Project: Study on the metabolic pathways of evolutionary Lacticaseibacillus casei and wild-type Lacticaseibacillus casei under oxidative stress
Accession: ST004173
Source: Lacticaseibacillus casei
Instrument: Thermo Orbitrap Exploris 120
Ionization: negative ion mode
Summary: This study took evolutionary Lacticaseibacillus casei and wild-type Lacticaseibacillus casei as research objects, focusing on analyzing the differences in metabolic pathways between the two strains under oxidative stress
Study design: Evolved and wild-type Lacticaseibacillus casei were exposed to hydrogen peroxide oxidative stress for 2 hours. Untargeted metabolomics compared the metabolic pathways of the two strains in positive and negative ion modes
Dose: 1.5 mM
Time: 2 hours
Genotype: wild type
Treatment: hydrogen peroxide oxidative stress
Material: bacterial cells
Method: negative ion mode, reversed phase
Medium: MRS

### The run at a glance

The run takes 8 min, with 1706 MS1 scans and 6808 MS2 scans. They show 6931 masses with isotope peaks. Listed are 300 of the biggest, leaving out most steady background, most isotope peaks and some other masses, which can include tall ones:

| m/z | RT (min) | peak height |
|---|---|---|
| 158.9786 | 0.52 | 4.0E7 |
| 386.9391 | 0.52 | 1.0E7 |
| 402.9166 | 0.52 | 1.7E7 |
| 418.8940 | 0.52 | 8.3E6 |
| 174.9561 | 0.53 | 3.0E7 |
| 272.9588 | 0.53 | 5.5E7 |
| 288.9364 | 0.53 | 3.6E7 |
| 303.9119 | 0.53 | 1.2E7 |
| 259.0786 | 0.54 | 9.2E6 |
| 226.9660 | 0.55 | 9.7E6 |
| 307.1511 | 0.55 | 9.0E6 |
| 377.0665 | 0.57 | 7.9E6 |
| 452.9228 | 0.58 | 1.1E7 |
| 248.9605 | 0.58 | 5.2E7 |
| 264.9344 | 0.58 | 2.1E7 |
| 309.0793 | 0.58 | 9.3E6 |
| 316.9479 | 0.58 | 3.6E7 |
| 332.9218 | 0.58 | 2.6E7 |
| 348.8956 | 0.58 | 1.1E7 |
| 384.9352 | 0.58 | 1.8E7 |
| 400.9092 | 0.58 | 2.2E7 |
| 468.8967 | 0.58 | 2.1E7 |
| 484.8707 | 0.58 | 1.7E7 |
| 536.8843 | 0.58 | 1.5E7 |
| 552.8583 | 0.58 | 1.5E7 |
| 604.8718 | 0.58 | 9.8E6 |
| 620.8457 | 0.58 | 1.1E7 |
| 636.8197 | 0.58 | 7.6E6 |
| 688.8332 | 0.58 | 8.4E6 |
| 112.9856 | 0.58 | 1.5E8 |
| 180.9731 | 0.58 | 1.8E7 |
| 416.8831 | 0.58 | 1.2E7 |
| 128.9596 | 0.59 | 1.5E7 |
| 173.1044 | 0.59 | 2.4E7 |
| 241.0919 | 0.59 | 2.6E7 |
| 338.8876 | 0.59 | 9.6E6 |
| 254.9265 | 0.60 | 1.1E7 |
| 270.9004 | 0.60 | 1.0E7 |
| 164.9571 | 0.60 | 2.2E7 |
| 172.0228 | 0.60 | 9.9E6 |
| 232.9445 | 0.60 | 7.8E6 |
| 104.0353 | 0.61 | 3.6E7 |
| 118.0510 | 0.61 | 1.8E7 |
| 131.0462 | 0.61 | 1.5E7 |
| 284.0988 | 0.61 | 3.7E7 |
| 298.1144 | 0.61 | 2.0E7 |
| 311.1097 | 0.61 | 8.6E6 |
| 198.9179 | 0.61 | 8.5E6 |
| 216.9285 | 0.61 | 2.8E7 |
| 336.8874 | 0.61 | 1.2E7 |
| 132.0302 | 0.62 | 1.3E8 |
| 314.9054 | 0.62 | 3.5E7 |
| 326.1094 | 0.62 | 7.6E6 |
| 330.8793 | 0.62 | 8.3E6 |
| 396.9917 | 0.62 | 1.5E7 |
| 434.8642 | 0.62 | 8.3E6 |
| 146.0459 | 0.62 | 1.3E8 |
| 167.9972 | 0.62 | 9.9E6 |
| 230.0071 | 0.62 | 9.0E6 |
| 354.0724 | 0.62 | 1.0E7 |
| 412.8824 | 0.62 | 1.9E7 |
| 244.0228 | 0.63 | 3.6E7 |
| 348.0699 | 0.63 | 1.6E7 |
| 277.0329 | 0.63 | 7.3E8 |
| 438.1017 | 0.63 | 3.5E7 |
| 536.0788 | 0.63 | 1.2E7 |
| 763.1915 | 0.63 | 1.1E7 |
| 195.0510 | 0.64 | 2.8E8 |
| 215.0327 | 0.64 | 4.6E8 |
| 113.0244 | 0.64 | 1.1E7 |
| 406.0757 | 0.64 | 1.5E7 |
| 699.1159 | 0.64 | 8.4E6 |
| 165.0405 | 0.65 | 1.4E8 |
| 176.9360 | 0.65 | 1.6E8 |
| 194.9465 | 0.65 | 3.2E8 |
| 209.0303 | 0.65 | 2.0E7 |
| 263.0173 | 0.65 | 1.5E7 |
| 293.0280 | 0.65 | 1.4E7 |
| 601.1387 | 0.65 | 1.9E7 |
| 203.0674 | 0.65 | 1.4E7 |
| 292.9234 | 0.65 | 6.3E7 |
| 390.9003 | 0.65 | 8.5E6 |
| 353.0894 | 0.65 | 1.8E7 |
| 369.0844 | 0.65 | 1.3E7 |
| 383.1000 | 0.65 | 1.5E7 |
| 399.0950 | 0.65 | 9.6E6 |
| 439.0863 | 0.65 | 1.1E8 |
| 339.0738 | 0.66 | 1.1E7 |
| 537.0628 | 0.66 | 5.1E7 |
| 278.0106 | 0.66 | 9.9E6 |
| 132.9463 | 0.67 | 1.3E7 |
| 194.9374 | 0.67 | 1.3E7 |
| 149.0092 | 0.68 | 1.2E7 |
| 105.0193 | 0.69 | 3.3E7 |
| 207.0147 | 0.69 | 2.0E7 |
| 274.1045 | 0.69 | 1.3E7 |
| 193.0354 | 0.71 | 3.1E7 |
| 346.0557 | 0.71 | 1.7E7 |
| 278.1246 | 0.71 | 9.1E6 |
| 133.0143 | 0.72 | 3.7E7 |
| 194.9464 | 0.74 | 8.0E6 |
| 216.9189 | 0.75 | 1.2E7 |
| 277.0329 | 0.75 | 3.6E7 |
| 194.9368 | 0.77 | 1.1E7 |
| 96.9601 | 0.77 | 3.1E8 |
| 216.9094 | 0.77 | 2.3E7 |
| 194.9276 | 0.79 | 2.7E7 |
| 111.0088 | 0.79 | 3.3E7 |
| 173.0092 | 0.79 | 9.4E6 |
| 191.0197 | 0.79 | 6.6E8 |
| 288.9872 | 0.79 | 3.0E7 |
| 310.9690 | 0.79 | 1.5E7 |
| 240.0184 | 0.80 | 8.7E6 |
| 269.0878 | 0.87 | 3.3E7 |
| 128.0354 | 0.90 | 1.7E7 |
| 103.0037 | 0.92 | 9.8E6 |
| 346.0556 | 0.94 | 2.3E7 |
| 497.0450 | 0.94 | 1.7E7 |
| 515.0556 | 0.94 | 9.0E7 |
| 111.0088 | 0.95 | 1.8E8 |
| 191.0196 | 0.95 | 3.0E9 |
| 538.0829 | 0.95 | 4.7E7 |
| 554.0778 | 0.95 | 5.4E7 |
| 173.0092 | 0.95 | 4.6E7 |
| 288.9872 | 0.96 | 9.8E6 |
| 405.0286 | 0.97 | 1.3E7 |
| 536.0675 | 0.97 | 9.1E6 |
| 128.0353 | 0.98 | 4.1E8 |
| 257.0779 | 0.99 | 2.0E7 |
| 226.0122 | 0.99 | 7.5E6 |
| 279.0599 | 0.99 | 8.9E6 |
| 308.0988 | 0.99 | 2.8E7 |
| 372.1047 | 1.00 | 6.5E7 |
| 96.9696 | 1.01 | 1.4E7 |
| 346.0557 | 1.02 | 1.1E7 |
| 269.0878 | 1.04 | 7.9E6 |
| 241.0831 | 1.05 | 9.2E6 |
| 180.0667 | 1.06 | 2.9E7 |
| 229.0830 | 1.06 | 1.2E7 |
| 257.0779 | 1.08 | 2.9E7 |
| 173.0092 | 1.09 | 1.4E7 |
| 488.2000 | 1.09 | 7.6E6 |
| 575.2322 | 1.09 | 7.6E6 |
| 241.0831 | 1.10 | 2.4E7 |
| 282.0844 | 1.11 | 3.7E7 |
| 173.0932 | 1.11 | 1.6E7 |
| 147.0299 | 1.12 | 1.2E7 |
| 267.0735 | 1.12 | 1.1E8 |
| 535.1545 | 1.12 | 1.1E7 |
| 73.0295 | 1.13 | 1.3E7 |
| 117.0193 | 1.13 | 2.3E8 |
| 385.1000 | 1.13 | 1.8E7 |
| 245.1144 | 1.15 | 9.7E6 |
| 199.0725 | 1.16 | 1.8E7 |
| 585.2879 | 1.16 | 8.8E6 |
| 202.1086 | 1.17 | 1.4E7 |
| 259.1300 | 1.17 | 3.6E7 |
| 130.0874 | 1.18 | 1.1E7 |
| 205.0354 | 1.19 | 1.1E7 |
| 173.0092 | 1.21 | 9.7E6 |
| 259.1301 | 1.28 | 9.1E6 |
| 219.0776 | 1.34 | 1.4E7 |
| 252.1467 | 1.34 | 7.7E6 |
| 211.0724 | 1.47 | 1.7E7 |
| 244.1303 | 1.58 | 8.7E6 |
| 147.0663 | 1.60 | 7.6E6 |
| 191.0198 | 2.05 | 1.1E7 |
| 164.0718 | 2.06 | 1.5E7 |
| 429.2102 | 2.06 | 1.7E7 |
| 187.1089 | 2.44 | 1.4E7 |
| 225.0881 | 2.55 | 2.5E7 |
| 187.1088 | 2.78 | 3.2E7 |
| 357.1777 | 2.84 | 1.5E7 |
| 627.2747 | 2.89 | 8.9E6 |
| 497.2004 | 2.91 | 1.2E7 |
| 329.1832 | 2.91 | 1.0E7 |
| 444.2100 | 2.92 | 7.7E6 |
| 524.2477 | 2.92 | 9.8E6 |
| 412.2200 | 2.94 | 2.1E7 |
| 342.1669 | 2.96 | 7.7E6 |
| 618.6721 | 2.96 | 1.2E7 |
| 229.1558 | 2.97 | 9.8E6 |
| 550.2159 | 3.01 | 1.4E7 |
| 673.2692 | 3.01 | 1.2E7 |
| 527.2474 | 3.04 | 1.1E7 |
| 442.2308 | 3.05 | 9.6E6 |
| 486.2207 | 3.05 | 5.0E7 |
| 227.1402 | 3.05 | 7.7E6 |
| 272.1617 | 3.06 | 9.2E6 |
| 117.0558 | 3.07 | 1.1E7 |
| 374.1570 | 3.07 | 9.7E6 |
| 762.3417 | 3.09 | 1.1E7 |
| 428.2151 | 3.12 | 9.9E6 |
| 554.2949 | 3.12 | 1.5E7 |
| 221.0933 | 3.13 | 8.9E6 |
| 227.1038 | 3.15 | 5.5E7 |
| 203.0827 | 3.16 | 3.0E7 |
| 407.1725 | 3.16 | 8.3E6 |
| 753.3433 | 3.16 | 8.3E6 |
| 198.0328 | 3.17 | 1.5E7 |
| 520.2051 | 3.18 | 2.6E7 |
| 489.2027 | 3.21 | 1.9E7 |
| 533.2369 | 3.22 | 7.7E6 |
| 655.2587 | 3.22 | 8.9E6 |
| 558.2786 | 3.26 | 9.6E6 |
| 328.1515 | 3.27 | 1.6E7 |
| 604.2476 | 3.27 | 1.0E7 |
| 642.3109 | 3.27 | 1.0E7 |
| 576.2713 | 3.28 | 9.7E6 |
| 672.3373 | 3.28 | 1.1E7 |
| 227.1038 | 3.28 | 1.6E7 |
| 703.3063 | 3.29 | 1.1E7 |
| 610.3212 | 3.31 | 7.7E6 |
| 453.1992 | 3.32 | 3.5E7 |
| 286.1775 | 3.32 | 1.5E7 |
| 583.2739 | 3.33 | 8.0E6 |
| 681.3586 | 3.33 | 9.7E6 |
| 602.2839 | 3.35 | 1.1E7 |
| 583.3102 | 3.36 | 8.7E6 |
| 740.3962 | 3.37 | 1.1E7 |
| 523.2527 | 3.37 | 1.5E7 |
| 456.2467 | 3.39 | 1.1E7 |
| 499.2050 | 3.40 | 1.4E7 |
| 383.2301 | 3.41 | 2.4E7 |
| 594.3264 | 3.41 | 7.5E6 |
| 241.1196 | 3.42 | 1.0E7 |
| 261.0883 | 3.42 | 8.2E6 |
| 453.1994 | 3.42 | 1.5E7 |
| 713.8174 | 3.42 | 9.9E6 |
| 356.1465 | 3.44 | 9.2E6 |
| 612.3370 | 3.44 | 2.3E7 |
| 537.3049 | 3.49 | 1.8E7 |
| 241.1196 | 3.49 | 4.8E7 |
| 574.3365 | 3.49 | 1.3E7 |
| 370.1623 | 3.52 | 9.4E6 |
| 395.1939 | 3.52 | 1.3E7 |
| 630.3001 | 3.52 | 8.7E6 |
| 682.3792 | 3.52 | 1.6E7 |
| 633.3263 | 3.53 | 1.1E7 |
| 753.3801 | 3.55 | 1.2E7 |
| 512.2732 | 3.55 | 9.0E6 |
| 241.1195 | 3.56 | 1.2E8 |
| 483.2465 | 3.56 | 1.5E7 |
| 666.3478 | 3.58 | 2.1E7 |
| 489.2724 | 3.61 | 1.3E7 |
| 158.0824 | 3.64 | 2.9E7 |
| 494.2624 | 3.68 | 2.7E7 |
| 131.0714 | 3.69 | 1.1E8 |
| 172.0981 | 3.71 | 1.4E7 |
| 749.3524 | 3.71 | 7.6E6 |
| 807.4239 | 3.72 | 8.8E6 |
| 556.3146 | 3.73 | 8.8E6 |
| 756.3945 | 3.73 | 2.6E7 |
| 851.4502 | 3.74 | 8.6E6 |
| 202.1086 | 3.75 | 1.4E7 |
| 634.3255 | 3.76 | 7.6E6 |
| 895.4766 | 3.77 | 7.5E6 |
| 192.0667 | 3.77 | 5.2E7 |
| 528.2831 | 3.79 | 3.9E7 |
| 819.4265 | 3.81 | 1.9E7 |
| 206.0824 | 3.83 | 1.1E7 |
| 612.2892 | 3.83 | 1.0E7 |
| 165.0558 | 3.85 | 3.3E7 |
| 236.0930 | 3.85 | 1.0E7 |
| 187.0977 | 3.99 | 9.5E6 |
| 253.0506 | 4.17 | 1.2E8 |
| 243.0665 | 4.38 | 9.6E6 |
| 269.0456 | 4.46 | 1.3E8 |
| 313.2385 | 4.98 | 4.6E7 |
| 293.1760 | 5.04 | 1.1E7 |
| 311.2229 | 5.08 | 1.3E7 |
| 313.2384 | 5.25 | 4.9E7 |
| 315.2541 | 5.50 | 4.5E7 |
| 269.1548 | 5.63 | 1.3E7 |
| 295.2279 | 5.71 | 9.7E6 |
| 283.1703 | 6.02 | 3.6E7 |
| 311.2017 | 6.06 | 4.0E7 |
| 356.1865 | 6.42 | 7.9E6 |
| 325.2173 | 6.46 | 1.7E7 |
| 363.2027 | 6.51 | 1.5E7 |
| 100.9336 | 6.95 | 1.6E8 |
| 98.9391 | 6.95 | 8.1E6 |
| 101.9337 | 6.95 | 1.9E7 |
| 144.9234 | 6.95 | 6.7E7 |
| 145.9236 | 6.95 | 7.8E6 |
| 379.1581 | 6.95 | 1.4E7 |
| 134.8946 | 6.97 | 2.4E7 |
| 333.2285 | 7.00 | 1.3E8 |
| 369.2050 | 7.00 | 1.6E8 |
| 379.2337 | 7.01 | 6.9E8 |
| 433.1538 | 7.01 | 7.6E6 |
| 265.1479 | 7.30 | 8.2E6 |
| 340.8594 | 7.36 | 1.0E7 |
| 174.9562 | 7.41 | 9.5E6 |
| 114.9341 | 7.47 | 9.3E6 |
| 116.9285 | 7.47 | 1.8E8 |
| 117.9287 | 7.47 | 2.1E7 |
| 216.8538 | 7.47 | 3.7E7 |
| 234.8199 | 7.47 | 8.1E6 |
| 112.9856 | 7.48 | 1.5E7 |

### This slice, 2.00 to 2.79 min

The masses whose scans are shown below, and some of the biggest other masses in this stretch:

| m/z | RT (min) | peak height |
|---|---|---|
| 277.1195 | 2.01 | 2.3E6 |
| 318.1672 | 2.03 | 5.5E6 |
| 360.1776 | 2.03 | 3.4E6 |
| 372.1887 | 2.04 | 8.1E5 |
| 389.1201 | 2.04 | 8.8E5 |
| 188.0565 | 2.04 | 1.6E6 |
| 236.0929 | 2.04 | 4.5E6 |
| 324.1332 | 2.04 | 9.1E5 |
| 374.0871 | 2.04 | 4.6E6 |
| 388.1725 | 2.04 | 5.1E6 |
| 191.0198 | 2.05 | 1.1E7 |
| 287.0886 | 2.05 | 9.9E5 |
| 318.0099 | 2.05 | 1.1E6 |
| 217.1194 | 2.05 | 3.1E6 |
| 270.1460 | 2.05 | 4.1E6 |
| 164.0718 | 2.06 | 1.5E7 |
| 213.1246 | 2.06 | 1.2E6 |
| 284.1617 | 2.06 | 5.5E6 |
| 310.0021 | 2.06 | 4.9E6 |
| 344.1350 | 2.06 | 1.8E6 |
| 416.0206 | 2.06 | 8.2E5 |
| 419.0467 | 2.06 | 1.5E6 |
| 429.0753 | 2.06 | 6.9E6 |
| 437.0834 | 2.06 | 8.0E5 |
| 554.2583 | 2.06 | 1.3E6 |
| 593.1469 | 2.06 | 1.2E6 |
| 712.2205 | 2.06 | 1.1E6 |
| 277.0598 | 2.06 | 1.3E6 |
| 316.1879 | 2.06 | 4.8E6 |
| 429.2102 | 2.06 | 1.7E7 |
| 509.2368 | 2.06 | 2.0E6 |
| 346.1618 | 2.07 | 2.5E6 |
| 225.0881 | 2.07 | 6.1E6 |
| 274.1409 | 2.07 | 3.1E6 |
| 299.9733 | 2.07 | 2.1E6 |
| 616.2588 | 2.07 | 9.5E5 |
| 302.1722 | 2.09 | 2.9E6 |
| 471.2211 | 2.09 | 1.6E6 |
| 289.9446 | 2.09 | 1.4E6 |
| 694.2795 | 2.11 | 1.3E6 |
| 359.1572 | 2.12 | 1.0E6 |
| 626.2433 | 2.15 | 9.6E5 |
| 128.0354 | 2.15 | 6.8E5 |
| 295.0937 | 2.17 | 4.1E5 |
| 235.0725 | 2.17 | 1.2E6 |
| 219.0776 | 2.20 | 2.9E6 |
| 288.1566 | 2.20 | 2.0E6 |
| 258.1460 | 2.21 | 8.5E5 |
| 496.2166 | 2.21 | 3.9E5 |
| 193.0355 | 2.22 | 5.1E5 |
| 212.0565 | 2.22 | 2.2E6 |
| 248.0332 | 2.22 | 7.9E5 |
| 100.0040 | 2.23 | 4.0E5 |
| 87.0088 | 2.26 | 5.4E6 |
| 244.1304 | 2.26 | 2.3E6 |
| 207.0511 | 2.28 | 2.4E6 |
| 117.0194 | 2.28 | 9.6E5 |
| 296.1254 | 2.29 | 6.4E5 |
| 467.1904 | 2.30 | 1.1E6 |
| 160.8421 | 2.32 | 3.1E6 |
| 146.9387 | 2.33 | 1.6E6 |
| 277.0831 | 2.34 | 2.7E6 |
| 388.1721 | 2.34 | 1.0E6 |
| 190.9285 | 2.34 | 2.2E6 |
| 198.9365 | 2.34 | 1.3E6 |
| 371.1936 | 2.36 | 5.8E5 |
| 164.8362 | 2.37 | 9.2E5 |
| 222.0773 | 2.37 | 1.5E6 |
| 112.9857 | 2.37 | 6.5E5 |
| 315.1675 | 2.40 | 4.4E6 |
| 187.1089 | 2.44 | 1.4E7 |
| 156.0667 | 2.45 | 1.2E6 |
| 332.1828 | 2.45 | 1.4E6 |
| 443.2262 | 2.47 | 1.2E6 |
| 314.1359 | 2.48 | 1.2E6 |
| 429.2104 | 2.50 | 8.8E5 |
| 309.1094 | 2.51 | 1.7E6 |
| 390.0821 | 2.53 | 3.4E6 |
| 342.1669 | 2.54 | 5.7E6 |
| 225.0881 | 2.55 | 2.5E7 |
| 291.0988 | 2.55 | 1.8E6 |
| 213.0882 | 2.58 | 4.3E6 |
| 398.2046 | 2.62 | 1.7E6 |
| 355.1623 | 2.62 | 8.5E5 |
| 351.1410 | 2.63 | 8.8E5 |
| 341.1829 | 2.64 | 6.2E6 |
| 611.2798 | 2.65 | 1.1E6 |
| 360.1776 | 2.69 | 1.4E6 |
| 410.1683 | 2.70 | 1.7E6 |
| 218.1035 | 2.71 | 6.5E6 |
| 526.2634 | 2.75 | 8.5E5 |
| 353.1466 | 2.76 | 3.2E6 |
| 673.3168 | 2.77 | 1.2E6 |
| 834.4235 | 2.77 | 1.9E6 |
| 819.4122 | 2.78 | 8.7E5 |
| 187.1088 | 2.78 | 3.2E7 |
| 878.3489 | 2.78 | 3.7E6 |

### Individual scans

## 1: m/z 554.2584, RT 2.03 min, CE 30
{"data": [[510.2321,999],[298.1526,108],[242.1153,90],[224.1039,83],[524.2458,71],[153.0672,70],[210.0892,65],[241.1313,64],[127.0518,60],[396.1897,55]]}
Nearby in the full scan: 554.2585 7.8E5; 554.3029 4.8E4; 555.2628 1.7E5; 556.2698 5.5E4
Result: C23H36N7O9-; most likely C23H37N7O9 as [M-H]-. No structure assigned. (p = 0.96). Class: Polypeptides.
Peak assignments: 510.2321 C21H32N7O8- (loss of C2H4O) | 396.1897 C17H26N5O6- | 298.1526 C12H20N5O4- | 241.1313 C10H17N4O3- | 224.1039 C10H14N3O3- | 210.0892 C9H12N3O3- | 153.0672 C7H9N2O2- | 127.0518 C5H7N2O2-

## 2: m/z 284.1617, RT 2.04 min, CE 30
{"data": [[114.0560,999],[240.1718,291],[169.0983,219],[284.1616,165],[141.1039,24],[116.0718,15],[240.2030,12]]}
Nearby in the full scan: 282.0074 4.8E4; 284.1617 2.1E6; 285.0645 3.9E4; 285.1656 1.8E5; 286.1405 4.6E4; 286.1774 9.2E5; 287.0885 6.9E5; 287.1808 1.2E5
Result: Ion formula C13H22N3O4-; adduct and structure open. (p = 1.00).
Peak assignments: 284.1616 precursor | 240.1718 C12H22N3O2- (loss of CO2) | 169.0983 C8H13N2O2- | 114.0560 C5H8NO2-

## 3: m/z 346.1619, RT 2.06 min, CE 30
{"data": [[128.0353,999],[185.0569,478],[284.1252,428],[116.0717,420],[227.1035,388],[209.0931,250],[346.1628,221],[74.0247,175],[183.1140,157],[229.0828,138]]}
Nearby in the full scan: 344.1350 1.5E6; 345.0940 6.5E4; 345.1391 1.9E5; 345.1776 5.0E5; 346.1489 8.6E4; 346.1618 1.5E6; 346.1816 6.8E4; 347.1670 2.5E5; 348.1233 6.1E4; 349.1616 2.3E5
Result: C14H24N3O7-; most likely C14H25N3O7 as [M-H]-. No structure assigned. (p = 1.00).
Peak assignments: 346.1628 precursor | 284.1252 C12H18N3O5- (loss of C2H6O2) | 229.0828 C9H13N2O5- | 227.1035 C10H15N2O4- | 209.0931 C10H13N2O3- | 185.0569 C7H9N2O4- | 183.1140 C9H15N2O2- | 128.0353 C5H6NO3- | 116.0717 C5H10NO2- | 74.0247 C2H4NO2-

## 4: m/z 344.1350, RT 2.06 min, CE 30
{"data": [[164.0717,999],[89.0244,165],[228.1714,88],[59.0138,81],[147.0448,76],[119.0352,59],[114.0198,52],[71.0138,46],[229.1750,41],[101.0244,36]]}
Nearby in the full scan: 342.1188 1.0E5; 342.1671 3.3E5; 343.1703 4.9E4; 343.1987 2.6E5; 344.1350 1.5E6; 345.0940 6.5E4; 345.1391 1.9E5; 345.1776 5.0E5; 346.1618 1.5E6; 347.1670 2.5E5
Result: Ion formula C15H22NO8-; adduct and structure open. (p = 0.97).
Structure candidates for C15H23NO8 [M-H]-, most likely first: NC(Cc1ccccc1)C(=O)OC(O)C(O)C(O)C(O)C(O)CO 34% | O=C(O)C(Cc1ccccc1)NC(O)C(O)C(O)C(O)C(O)CO 8% | something else 58%
Peak assignments: 164.0717 C9H10NO2- | 147.0448 C9H7O2- | 119.0352 C4H7O4- | 114.0198 C4H4NO3- | 89.0244 C3H5O3- | 71.0138 C3H3O2- | 59.0138 C2H3O2-

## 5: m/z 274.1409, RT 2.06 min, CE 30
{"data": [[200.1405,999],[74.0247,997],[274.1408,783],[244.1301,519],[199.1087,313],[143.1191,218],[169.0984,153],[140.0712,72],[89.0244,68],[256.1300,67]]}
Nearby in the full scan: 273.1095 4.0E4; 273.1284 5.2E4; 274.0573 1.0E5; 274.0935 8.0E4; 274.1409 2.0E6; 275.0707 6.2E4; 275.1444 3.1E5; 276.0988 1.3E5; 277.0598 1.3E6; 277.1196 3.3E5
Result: Ion formula C11H20N3O5-; adduct and structure open. (p = 1.00). Class: Carboxylic acids and derivatives.
Peak assignments: 274.1408 precursor | 256.1300 C11H18N3O4- (loss of H2O) | 244.1301 C10H18N3O4- (loss of CH2O) | 200.1405 C9H18N3O2- (loss of C2H2O3) | 199.1087 C9H15N2O3- (loss of C2H5NO2) | 169.0984 C8H13N2O2- | 143.1191 C7H15N2O- | 140.0712 C7H10NO2- | 89.0244 C3H5O3- | 74.0247 C2H4NO2-

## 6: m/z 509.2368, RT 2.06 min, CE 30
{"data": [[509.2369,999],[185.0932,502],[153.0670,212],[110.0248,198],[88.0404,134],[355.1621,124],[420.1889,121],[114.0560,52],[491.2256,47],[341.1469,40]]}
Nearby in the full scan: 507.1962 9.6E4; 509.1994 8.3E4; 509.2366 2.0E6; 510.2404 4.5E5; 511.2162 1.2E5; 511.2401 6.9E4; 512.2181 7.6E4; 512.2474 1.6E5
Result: Ion formula C22H33N6O8-; adduct and structure open. (p = 0.99).
Peak assignments: 509.2369 precursor | 491.2256 C22H31N6O7- (loss of H2O) | 420.1889 C19H26N5O6- (loss of C3H7NO2) | 355.1621 C15H23N4O6- | 341.1469 C14H21N4O6- | 185.0932 C8H13N2O3- | 153.0670 C7H9N2O2- | 114.0560 C5H8NO2- | 110.0248 C5H4NO2- | 88.0404 C3H6NO2-

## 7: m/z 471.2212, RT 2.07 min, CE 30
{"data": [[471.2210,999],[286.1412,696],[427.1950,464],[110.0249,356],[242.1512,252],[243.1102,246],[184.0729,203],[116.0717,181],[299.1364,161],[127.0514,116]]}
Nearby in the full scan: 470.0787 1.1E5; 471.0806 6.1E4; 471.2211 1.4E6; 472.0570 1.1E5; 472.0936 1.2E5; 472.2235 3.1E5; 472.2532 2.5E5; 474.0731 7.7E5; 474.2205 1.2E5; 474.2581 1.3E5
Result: C19H31N6O8-; most likely C19H32N6O8 as [M-H]-. No structure assigned. (p = 0.96).
Structure candidates for C19H32N6O8 [M-H]-, most likely first: CC(C)C(NC(=O)CNC(=O)C1CC(O)CN1C(=O)CNC(=O)C(N)CCC(N)=O)C(=O)O (in silico) 14% | something else 86%
Peak assignments: 471.2210 precursor | 427.1950 C17H27N6O7- (loss of C2H4O) | 299.1364 C12H19N4O5- | 286.1412 C12H20N3O5- | 243.1102 C9H15N4O4- | 242.1512 C11H20N3O3- | 184.0729 C7H10N3O3- | 127.0514 C5H7N2O2- | 116.0717 C5H10NO2- | 110.0249 C5H4NO2-

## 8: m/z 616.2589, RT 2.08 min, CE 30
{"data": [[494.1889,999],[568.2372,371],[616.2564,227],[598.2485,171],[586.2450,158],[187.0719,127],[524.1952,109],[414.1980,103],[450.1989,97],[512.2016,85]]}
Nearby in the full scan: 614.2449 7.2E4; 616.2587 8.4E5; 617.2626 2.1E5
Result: Formula only (level 4): ion C30H36F2N5O7-; adduct uncertain.
Peak assignments: 616.2564 precursor | 598.2485 C30H34F2N5O6- (loss of H2O) | 568.2372 C29H32F2N5O5- (loss of CH4O2) | 494.1889 C27H26F2N3O4- | 187.0719 C7H11N2O4-

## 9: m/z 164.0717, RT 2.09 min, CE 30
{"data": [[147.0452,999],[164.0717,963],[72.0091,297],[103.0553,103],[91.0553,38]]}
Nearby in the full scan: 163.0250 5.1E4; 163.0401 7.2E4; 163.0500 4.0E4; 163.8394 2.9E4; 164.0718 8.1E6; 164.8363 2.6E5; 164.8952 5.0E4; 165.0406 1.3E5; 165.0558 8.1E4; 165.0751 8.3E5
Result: Best structure, with high confidence: Phenylalanine, NC(Cc1ccccc1)C(=O)O (C9H11NO2, [M-H]-). (p = 0.97). Class: Carboxylic acids and derivatives.
Structure candidates for C9H11NO2 [M-H]-, most likely first: Phenylalanine, NC(Cc1ccccc1)C(=O)O 97% | something else 3%
Peak assignments: 164.0717 precursor | 147.0452 C9H7O2- (loss of NH3) | 103.0553 C8H7- (loss of CH3NO2) | 72.0091 C2H2NO2- (loss of C7H8)

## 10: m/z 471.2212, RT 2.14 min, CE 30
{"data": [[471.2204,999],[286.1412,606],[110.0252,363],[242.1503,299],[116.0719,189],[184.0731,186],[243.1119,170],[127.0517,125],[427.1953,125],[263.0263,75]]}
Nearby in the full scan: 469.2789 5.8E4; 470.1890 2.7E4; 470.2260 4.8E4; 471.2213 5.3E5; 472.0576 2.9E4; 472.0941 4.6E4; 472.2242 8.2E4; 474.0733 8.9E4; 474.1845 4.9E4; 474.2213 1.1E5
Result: C19H31N6O8-; most likely C19H32N6O8 as [M-H]-. No structure assigned. (p = 0.95).
Structure candidates for C19H32N6O8 [M-H]-, most likely first: CC(C)C(NC(=O)CNC(=O)C1CC(O)CN1C(=O)CNC(=O)C(N)CCC(N)=O)C(=O)O (in silico) 14% | something else 86%
Peak assignments: 471.2204 precursor | 427.1953 C17H27N6O7- (loss of C2H4O) | 286.1412 C12H20N3O5- | 263.0263 C6H7N4O8- | 242.1503 C11H20N3O3- | 184.0731 C7H10N3O3- | 127.0517 C5H7N2O2- | 116.0719 C5H10NO2- | 110.0252 C5H4NO2-

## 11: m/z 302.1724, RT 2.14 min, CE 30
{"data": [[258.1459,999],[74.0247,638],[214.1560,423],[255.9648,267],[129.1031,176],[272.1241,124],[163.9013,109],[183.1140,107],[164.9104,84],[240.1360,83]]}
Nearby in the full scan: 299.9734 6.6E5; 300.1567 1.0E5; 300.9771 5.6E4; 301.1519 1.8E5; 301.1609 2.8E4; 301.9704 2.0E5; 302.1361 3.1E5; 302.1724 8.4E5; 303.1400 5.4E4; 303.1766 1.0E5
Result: C13H24N3O5-; most likely C13H25N3O5 as [M-H]-. No structure assigned. (p = 0.99).
Structure candidates for C13H25N3O5 [M-H]-, most likely first: Ala-Ile-Thr, CCC(C)C(NC(=O)C(C)N)C(=O)NC(C(=O)O)C(C)O 10% | Ala-Leu-Thr, CC(C)CC(NC(=O)C(C)N)C(=O)NC(C(=O)O)C(C)O 4% | something else 86%
Peak assignments: 258.1459 C11H20N3O4- (loss of C2H4O) | 240.1360 C11H18N3O3- (loss of C2H6O2) | 214.1560 C10H20N3O2- (loss of C3H4O3) | 183.1140 C9H15N2O2- | 129.1031 C6H13N2O- | 74.0247 C2H4NO2-

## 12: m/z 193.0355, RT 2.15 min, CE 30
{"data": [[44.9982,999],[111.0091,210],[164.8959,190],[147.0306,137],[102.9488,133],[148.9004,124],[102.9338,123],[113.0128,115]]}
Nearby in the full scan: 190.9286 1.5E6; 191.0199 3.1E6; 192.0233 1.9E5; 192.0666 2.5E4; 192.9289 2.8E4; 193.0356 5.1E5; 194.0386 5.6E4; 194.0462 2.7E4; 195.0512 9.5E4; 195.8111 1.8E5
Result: Ion formula C6H9O7-; adduct and structure open. (p = 1.00).
Peak assignments: 147.0306 C5H7O5- (loss of CH2O2) | 111.0091 C5H3O3- | 44.9982 CHO2-

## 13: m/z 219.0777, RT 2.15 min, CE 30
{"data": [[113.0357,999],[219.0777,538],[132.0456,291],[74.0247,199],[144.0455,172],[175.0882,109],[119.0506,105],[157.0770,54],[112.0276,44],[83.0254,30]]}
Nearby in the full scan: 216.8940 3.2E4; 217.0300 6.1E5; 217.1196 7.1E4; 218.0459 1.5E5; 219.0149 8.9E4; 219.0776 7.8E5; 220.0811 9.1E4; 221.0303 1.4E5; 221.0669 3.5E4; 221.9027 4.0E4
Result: Ion formula C11H11N2O3-; adduct and structure open. Possibly formed in the source. (p = 1.00).
Peak assignments: 219.0777 precursor | 175.0882 C10H11N2O- (loss of CO2) | 157.0770 C10H9N2- (loss of CH2O3) | 144.0455 C9H6NO- (loss of C2H5NO2) | 132.0456 C8H6NO- (loss of C3H5NO2) | 119.0506 C8H7O- | 113.0357 C4H5N2O2- | 74.0247 C2H4NO2-

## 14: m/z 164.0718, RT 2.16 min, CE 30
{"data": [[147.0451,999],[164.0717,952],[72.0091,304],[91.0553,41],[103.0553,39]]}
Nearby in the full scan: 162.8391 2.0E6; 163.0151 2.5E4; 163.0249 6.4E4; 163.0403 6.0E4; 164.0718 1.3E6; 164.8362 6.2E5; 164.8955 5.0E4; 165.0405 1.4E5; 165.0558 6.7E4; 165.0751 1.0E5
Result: Best structure, with high confidence: Phenylalanine, NC(Cc1ccccc1)C(=O)O (C9H11NO2, [M-H]-). (p = 0.97). Class: Carboxylic acids and derivatives.
Structure candidates for C9H11NO2 [M-H]-, most likely first: Phenylalanine, NC(Cc1ccccc1)C(=O)O 97% | something else 3%
Peak assignments: 164.0717 precursor | 147.0451 C9H7O2- (loss of NH3) | 91.0553 C7H7- from *Cc1ccccc1 | 72.0091 C2H2NO2- (loss of C7H8)

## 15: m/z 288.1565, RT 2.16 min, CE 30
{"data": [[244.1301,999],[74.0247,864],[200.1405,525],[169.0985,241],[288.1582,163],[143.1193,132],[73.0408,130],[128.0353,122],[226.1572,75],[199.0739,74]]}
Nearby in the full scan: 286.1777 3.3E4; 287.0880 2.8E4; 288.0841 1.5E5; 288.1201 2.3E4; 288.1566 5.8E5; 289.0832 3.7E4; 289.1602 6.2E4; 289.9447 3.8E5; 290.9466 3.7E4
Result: C12H22N3O5-; most likely C12H23N3O5 as [M-H]-. No structure assigned. (p = 0.98).
Structure candidates for C12H23N3O5 [M-H]-, most likely first: Gly-Ile-Thr, CCC(C)C(NC(=O)CN)C(=O)NC(C(=O)O)C(C)O 9% | Leu-Gly-Thr, CC(C)CC(N)C(=O)NCC(=O)NC(C(=O)O)C(C)O 5% | Gly-Leu-Thr, CC(C)CC(NC(=O)CN)C(=O)NC(C(=O)O)C(C)O 3% | something else 83%
Peak assignments: 288.1582 precursor | 244.1301 C10H18N3O4- (loss of C2H4O) | 200.1405 C9H18N3O2- (loss of C3H4O3) | 169.0985 C8H13N2O2- | 143.1193 C7H15N2O- | 128.0353 C5H6NO3- | 74.0247 C2H4NO2- | 73.0408 C2H5N2O-

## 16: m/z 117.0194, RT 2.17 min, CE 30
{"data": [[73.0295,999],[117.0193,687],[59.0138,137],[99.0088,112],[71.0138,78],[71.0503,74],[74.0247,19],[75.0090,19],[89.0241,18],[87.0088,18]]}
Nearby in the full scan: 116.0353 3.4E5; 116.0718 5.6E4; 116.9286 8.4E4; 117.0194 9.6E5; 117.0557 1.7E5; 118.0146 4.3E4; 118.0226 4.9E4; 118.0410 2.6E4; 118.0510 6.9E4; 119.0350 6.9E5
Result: Ion formula C4H5O4-; adduct and structure open. (p = 1.00).
Peak assignments: 117.0193 precursor | 99.0088 C4H3O3- (loss of H2O) | 73.0295 C3H5O2- (loss of CO2) | 71.0138 C3H3O2- (loss of CH2O2) | 59.0138 C2H3O2- (loss of C2H2O2)

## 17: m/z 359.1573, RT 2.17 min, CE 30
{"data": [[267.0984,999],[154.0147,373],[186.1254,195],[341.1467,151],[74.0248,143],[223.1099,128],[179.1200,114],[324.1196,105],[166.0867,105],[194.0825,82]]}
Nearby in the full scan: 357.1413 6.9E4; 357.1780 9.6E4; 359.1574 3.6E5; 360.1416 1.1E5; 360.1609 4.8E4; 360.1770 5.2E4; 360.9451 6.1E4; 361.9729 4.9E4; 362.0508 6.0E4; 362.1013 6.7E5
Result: C14H23N4O7-; most likely C14H24N4O7 as [M-H]-. No structure assigned. (p = 0.97). Class: Polypeptides.
Peak assignments: 341.1467 C14H21N4O6- (loss of H2O) | 324.1196 C14H18N3O6- (loss of H2O + NH3) | 267.0984 C12H15N2O5- (loss of C2H8N2O2) | 194.0825 C10H12NO3- | 186.1254 C8H16N3O2- | 179.1200 C10H15N2O- | 166.0867 C9H12NO2- | 154.0147 C6H4NO4- | 74.0248 C2H4NO2-

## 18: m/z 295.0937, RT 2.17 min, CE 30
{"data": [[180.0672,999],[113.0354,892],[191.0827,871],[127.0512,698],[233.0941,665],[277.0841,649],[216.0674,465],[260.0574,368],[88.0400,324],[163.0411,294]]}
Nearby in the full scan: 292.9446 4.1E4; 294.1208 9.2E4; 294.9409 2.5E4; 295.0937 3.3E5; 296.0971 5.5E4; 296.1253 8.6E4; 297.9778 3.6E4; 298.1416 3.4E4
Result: Ion formula C13H15N2O6-; adduct and structure open. (p = 1.00). Class: Carboxylic acids and derivatives.
Peak assignments: 260.0574 C13H10NO5- (loss of H2O + NH3) | 233.0941 C12H13N2O3- (loss of CH2O3) | 216.0674 C12H10NO3- (loss of CH5NO3) | 191.0827 C10H11N2O2- | 180.0672 C9H10NO3- | 163.0411 C9H7O3- | 127.0512 C5H7N2O2- | 113.0354 C4H5N2O2- | 88.0400 C3H6NO2-

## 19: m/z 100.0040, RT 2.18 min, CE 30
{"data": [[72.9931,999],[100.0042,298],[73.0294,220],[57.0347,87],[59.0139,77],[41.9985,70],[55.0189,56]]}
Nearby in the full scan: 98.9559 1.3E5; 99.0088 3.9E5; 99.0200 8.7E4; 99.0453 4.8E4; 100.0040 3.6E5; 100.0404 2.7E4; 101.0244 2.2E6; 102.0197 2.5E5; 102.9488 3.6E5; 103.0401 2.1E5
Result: C3H2NO3-; most likely C3H3NO3 as [M-H]-. No structure assigned. (p = 0.99).
Structure candidates for C3H3NO3 [M-H]-, most likely first: 2-cyano-2-hydroxyacetic acid, N#CC(O)C(=O)O (in silico) 15% | [C-]#[N+]C(O)C(=O)O (in silico) 5% | something else 80%
Peak assignments: 100.0042 precursor | 72.9931 C2HO3- (loss of HCN) | 41.9985 CNO- (loss of C2H2O2)

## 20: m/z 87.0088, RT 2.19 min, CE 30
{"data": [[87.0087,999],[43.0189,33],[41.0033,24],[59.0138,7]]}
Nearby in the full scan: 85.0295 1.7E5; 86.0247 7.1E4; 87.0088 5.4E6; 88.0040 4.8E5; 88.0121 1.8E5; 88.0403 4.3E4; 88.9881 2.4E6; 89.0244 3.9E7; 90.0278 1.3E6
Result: Ion formula C3H3O3-; adduct and structure open. (p = 1.00).
Peak assignments: 87.0087 precursor | 59.0138 C2H3O2- (loss of CO) | 43.0189 C2H3O- (loss of CO2) | 41.0033 C2HO- (loss of CH2O2)

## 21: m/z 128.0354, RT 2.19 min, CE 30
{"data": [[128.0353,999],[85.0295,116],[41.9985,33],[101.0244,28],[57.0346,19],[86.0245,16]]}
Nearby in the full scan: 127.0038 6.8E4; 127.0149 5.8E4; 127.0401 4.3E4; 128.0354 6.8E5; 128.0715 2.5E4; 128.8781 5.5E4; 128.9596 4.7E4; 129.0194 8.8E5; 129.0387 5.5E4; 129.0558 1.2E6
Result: Ion formula C5H6NO3-; adduct and structure open. Possibly formed in the source. (p = 1.00).
Peak assignments: 128.0353 precursor | 101.0244 C4H5O3- (loss of HCN) | 86.0245 C3H4NO2- (loss of C2H2O) | 85.0295 C4H5O2- (loss of HNCO) | 57.0346 C3H5O- (loss of C2HNO2) | 41.9985 CNO- (loss of C4H6O2)

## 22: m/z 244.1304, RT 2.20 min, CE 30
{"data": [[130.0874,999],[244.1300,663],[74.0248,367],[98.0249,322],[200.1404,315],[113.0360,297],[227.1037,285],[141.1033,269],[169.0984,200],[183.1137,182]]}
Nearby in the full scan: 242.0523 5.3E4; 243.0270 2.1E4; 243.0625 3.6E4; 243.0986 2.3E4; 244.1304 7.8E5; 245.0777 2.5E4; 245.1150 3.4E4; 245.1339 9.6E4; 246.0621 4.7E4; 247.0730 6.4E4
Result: Ion formula C10H18N3O4-; adduct and structure open. (p = 1.00). Class: Carboxylic acids and derivatives.
Peak assignments: 244.1300 precursor | 227.1037 C10H15N2O4- (loss of NH3) | 200.1404 C9H18N3O2- (loss of CO2) | 183.1137 C9H15N2O2- (loss of CH3NO2) | 169.0984 C8H13N2O2- (loss of C2H5NO2) | 141.1033 C7H13N2O- | 130.0874 C6H12NO2- | 113.0360 C4H5N2O2- | 98.0249 C4H4NO2- | 74.0248 C2H4NO2-

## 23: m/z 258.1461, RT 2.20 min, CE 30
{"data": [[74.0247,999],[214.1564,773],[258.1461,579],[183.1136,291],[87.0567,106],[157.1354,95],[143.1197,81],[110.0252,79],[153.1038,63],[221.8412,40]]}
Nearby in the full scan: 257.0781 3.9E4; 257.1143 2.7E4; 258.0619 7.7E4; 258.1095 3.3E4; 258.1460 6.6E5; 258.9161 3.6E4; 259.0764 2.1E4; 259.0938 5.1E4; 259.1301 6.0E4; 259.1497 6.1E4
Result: Ion formula C11H20N3O4-; adduct and structure open. (p = 1.00).
Peak assignments: 258.1461 precursor | 214.1564 C10H20N3O2- (loss of CO2) | 183.1136 C9H15N2O2- (loss of C2H5NO2) | 157.1354 C8H17N2O- | 153.1038 C8H13N2O- | 143.1197 C7H15N2O- | 110.0252 C5H4NO2- | 87.0567 C3H7N2O- | 74.0247 C2H4NO2-

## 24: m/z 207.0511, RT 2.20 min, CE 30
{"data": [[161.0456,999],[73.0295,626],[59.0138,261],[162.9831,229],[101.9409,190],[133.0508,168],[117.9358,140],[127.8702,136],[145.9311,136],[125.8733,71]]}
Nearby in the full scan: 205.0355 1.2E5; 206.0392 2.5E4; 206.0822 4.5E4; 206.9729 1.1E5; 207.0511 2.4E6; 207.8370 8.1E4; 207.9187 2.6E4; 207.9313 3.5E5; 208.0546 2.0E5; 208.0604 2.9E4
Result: Ion formula C7H11O7-; adduct and structure open. (p = 1.00).
Peak assignments: 161.0456 C6H9O5- (loss of CH2O2) | 133.0508 C5H9O4- (loss of C2H2O3) | 73.0295 C3H5O2- | 59.0138 C2H3O2-

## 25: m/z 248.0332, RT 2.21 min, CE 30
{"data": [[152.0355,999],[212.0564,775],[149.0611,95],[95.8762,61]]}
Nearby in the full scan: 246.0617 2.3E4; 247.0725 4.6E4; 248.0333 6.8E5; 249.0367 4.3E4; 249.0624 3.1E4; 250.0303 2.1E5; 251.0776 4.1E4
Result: Ion formula C9H11ClNO5-; adduct and structure open. (p = 1.00).
Peak assignments: 212.0564 C9H10NO5- (loss of HCl) | 152.0355 C7H6NO3- (loss of C2H5ClO2) | 149.0611 C9H9O2- (loss of H2ClNO3)

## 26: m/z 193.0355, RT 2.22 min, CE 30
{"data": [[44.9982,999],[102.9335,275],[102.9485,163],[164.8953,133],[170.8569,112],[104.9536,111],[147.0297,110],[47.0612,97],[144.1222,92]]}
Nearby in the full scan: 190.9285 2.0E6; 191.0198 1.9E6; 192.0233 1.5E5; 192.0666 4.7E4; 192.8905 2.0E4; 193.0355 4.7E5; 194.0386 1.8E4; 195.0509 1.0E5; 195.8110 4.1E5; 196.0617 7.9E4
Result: Ion formula C6H9O7-; adduct and structure open. (p = 0.99).
Peak assignments: 147.0297 C5H7O5- (loss of CH2O2) | 44.9982 CHO2-

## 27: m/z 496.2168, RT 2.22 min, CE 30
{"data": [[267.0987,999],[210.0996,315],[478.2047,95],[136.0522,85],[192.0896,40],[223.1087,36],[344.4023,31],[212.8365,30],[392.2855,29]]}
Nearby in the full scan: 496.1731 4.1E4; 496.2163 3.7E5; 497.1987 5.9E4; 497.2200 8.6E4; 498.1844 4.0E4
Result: Ion formula C20H30N7O8-; adduct and structure open. (p = 0.97). Class: Polypeptides.
Peak assignments: 478.2047 C20H28N7O7- (loss of H2O) | 267.0987 C12H15N2O5- | 210.0996 C8H12N5O2- | 192.0896 C8H10N5O- | 136.0522 C6H6N3O-

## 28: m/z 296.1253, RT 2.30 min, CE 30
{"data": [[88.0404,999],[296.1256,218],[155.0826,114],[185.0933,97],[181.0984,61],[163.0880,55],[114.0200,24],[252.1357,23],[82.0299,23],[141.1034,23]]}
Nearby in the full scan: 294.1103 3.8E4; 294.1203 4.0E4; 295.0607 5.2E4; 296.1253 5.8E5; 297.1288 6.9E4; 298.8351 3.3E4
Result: C13H18N3O5-; most likely C13H19N3O5 as [M-H]-. No structure assigned. (p = 0.99).
Structure candidates for C13H19N3O5 [M-H]-, most likely first: CC(NC(=O)C1CCCN1C(=O)C1CCC(=O)N1)C(=O)O (in silico) 16% | something else 84%
Peak assignments: 296.1256 precursor | 185.0933 C8H13N2O3- | 181.0984 C9H13N2O2- | 163.0880 C9H11N2O- | 155.0826 C7H11N2O2- | 88.0404 C3H6NO2-

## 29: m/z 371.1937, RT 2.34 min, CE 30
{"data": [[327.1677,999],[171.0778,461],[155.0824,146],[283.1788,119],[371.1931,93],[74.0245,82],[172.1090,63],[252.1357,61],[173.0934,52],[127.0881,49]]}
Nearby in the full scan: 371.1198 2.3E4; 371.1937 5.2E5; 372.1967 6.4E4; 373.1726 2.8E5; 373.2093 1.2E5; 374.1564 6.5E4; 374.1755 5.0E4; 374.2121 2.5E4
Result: C16H27N4O6-; most likely C16H28N4O6 as [M-H]-. No structure assigned. (p = 0.99).
Structure candidates for C16H28N4O6 [M-H]-, most likely first: CC(C)C(N)C(=O)NC(C(=O)N1CCCC1C(=O)NCC(=O)O)C(C)O (in silico) 19% | something else 81%
Peak assignments: 371.1931 precursor | 327.1677 C14H23N4O5- (loss of C2H4O) | 283.1788 C15H25NO4-• | 252.1357 C12H18N3O3- | 173.0934 C7H13N2O3- | 172.1090 C7H14N3O2- | 171.0778 C7H11N2O3- | 155.0824 C7H11N2O2- | 127.0881 C6H11N2O- | 74.0245 C2H4NO2-

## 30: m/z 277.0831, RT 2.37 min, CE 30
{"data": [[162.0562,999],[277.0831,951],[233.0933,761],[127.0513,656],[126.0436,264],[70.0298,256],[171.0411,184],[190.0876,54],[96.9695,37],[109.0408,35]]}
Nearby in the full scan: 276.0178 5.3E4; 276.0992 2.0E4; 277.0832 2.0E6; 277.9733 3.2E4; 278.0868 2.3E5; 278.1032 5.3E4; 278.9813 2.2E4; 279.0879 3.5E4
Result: C13H13N2O5-; most likely C13H14N2O5 as [M-H]-. No structure assigned. (p = 1.00). Class: Carboxylic acids and derivatives.
Structure candidates for C13H14N2O5 [M-H]-, most likely first: O=C(O)CC1NC(=O)C(Cc2ccc(O)cc2)NC1=O (in silico) 14% | something else 86%
Peak assignments: 277.0831 precursor | 233.0933 C12H13N2O3- (loss of CO2) | 190.0876 C11H12NO2- (loss of C2HNO3) | 171.0411 C6H7N2O4- | 162.0562 C9H8NO2- | 127.0513 C5H7N2O2- | 126.0436 C5H6N2O2-• | 70.0298 C3H4NO-

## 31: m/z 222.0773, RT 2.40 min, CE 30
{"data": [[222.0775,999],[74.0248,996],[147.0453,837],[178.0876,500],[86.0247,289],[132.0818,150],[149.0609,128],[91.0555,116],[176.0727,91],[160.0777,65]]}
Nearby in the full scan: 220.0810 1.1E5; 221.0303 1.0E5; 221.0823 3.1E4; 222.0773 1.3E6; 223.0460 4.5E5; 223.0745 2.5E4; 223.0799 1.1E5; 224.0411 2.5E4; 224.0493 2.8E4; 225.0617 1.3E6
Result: Ion formula C11H12NO4-; adduct and structure open. (p = 1.00). Class: Carboxylic acids and derivatives.
Peak assignments: 222.0775 precursor | 178.0876 C10H12NO2- (loss of CO2) | 176.0727 C10H10NO2- (loss of CH2O2) | 160.0777 C10H10NO- (loss of CH2O3) | 149.0609 C9H9O2- (loss of C2H3NO2) | 147.0453 C9H7O2- (loss of C2H5NO2) | 132.0818 C9H10N- (loss of C2H2O4) | 91.0555 C7H7- | 86.0247 C3H4NO2- | 74.0248 C2H4NO2-

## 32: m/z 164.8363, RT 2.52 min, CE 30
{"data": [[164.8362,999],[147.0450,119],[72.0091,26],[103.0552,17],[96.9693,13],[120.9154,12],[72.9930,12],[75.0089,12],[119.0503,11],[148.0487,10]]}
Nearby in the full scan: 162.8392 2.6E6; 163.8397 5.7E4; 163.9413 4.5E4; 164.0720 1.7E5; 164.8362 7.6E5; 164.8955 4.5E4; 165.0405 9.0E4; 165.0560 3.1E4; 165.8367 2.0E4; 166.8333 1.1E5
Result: No confident match or formula.

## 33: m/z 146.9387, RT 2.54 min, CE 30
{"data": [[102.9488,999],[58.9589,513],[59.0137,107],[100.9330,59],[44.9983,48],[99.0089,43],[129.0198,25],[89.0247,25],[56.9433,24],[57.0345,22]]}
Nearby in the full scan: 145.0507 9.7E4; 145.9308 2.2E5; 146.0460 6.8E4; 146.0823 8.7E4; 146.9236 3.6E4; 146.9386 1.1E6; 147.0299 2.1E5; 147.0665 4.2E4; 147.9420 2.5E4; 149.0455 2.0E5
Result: Probably not a sample metabolite as such: iron adduct ion, FeC2H3O4-. (p = 0.97)

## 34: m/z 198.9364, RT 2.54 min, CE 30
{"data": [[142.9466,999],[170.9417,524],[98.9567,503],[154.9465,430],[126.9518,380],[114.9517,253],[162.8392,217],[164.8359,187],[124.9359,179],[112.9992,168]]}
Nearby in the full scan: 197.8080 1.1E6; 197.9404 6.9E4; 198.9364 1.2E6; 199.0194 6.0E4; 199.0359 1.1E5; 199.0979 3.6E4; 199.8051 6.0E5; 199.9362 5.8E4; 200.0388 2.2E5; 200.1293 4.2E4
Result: Reads as inorganic or metal-containing ion. (p = 0.80)

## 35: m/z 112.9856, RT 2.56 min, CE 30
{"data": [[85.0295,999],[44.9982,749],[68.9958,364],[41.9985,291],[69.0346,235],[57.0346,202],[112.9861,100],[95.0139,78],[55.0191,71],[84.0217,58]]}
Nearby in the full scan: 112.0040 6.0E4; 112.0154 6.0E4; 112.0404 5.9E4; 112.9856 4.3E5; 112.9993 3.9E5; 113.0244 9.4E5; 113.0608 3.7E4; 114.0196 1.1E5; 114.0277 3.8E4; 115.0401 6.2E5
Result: Ion formula C2F3O2-; adduct and structure open. Some main peaks are unassigned, so the spectrum may be mixed. The spectrum may be mixed.

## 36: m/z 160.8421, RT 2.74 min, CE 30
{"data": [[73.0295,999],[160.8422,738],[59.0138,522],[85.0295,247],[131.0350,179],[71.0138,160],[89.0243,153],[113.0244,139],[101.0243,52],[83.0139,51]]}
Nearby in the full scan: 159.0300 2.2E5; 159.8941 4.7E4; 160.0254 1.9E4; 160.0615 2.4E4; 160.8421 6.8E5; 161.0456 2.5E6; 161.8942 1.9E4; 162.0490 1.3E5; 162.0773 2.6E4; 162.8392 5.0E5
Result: Unknown. The spectrum may be mixed.

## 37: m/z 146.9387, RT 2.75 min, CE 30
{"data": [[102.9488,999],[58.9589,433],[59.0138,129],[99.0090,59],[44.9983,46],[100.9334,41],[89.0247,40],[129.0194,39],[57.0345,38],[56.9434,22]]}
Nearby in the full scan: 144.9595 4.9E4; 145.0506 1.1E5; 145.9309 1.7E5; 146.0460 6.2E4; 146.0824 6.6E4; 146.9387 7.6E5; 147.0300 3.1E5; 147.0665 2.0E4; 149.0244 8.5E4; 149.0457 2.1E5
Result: Probably not a sample metabolite as such: iron adduct ion, FeC2H3O4-. (p = 0.97)

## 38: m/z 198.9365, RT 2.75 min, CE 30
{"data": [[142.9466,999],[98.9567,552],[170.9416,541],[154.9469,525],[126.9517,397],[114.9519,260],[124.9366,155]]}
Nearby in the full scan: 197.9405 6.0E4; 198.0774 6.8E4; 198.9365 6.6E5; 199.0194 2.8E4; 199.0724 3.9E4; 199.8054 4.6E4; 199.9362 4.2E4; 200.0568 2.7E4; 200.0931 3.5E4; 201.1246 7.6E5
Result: Reads as inorganic or metal-containing ion. (p = 0.80)

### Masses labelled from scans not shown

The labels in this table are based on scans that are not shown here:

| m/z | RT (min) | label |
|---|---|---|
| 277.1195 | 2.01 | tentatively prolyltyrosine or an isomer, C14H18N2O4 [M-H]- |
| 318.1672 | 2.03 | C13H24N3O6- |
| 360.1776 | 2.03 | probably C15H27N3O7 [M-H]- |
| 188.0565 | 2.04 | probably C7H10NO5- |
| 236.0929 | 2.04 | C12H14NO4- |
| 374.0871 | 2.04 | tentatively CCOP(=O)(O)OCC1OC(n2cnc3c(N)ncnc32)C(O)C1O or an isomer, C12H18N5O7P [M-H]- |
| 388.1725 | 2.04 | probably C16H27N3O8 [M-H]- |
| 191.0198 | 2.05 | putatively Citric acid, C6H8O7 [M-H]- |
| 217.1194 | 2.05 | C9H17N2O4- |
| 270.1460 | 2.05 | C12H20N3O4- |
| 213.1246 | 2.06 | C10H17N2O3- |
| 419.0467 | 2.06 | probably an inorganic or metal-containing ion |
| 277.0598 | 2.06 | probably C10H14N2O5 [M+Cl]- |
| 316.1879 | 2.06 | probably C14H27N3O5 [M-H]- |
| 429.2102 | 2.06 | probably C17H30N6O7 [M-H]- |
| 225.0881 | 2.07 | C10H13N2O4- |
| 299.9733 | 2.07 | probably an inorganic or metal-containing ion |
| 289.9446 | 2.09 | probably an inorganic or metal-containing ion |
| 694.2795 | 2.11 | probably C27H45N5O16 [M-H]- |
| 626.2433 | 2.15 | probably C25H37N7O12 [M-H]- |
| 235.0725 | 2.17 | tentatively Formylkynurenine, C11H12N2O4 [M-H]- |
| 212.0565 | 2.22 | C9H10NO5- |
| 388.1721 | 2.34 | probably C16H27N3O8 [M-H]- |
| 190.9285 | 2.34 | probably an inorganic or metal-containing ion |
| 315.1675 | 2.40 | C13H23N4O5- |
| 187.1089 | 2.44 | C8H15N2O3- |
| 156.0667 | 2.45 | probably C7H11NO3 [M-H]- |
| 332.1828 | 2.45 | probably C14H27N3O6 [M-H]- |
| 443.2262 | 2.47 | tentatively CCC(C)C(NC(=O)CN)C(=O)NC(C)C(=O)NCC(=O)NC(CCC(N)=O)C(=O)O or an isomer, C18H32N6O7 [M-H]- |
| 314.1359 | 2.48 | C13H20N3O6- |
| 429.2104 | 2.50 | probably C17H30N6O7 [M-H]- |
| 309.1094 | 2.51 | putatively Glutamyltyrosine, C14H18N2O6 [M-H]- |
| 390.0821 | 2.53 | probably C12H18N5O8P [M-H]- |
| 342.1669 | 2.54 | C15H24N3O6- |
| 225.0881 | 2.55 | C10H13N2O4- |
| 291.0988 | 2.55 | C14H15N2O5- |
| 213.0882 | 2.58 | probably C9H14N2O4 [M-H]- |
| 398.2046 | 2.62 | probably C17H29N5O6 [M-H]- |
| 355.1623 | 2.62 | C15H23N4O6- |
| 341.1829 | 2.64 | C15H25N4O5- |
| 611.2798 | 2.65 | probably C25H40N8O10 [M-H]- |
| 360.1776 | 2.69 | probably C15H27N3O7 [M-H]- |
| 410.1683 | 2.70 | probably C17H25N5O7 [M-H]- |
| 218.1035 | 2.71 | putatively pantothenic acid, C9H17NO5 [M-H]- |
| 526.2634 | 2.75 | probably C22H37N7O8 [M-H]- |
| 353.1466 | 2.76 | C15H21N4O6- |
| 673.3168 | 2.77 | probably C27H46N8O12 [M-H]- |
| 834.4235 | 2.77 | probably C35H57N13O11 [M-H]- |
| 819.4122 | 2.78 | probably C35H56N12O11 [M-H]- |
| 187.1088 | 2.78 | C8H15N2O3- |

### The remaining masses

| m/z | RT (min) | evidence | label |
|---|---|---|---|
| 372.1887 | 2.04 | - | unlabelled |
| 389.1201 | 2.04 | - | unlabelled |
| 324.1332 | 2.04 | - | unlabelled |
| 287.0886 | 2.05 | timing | probably [M+HCOO]- of the molecule that gives 277.0598 (C10H14N2O5) |
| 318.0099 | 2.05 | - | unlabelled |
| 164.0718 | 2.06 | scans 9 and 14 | Phenylalanine, C9H11NO2 [M-H]- |
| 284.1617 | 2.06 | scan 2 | C13H22N3O4- |
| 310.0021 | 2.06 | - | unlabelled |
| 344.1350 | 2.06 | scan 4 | C15H22NO8- |
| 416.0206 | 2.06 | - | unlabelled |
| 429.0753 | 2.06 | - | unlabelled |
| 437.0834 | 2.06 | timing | probably [M+NO3]- of the molecule that gives 374.0871 (tentatively CCOP(=O)(O)OCC1OC(n2cnc3c(N)ncnc32)C(O)C1O or an isomer) |
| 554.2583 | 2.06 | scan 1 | probably C23H37N7O9 [M-H]- |
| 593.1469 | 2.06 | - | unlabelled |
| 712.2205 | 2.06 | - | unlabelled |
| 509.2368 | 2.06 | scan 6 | C22H33N6O8- |
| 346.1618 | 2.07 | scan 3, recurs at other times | probably C14H25N3O7 [M-H]- (perhaps background, or a peak's tail) |
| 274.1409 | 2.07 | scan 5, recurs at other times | C11H20N3O5- (perhaps background, or a peak's tail) |
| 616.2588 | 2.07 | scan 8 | C30H36F2N5O7- |
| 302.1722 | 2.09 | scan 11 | probably C13H25N3O5 [M-H]- |
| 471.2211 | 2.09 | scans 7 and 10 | probably C19H32N6O8 [M-H]- |
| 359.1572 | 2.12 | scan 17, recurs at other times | probably C14H24N4O7 [M-H]- (perhaps background, or a peak's tail) |
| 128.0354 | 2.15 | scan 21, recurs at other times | C5H6NO3- (perhaps background, or a peak's tail) |
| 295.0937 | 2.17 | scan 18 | C13H15N2O6- |
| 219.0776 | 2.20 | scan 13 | C11H11N2O3- |
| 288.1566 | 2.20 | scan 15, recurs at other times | probably C12H23N3O5 [M-H]- (perhaps background, or a peak's tail) |
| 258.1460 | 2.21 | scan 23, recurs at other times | C11H20N3O4- (perhaps background, or a peak's tail) |
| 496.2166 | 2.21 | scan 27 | C20H30N7O8- |
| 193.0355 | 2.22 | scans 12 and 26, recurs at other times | C6H9O7- (perhaps background, or a peak's tail) |
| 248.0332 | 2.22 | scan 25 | C9H11ClNO5- |
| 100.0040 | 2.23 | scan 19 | probably C3H3NO3 [M-H]- |
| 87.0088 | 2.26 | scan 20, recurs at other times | C3H3O3- (perhaps background, or a peak's tail) |
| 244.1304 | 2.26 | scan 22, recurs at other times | C10H18N3O4- (perhaps background, or a peak's tail) |
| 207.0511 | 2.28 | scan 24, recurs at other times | C7H11O7- (perhaps background, or a peak's tail) |
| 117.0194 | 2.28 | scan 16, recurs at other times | C4H5O4- (perhaps background, or a peak's tail) |
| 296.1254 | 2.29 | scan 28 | probably C13H19N3O5 [M-H]- |
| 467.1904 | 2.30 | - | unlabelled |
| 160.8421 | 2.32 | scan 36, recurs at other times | unlabelled (perhaps background, or a peak's tail) |
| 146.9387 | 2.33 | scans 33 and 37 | probably an iron adduct ion |
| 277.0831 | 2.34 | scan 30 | probably C13H14N2O5 [M-H]- |
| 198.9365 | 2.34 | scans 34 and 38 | probably an inorganic or metal-containing ion |
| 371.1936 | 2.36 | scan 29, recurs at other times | probably C16H28N4O6 [M-H]- (perhaps background, or a peak's tail) |
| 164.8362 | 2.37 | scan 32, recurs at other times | unlabelled (perhaps background, or a peak's tail) |
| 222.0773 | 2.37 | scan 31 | C11H12NO4- |
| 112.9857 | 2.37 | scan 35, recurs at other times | probably C2F3O2- (the spectrum may be mixed) (perhaps background, or a peak's tail) |
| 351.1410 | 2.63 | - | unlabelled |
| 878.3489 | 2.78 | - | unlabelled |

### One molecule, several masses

- At 2.04 min, 2 masses probably come from one molecule, tentatively CCOP(=O)(O)OCC1OC(n2cnc3c(N)ncnc32)C(O)C1O or an isomer (C12H18N5O7P): 374.0871 [M-H]- and 437.0834 [M+NO3]-.
- At 2.06 min, 2 masses probably come from one molecule, C10H14N2O5: 277.0598 [M+Cl]- and 287.0886 [M+HCOO]-.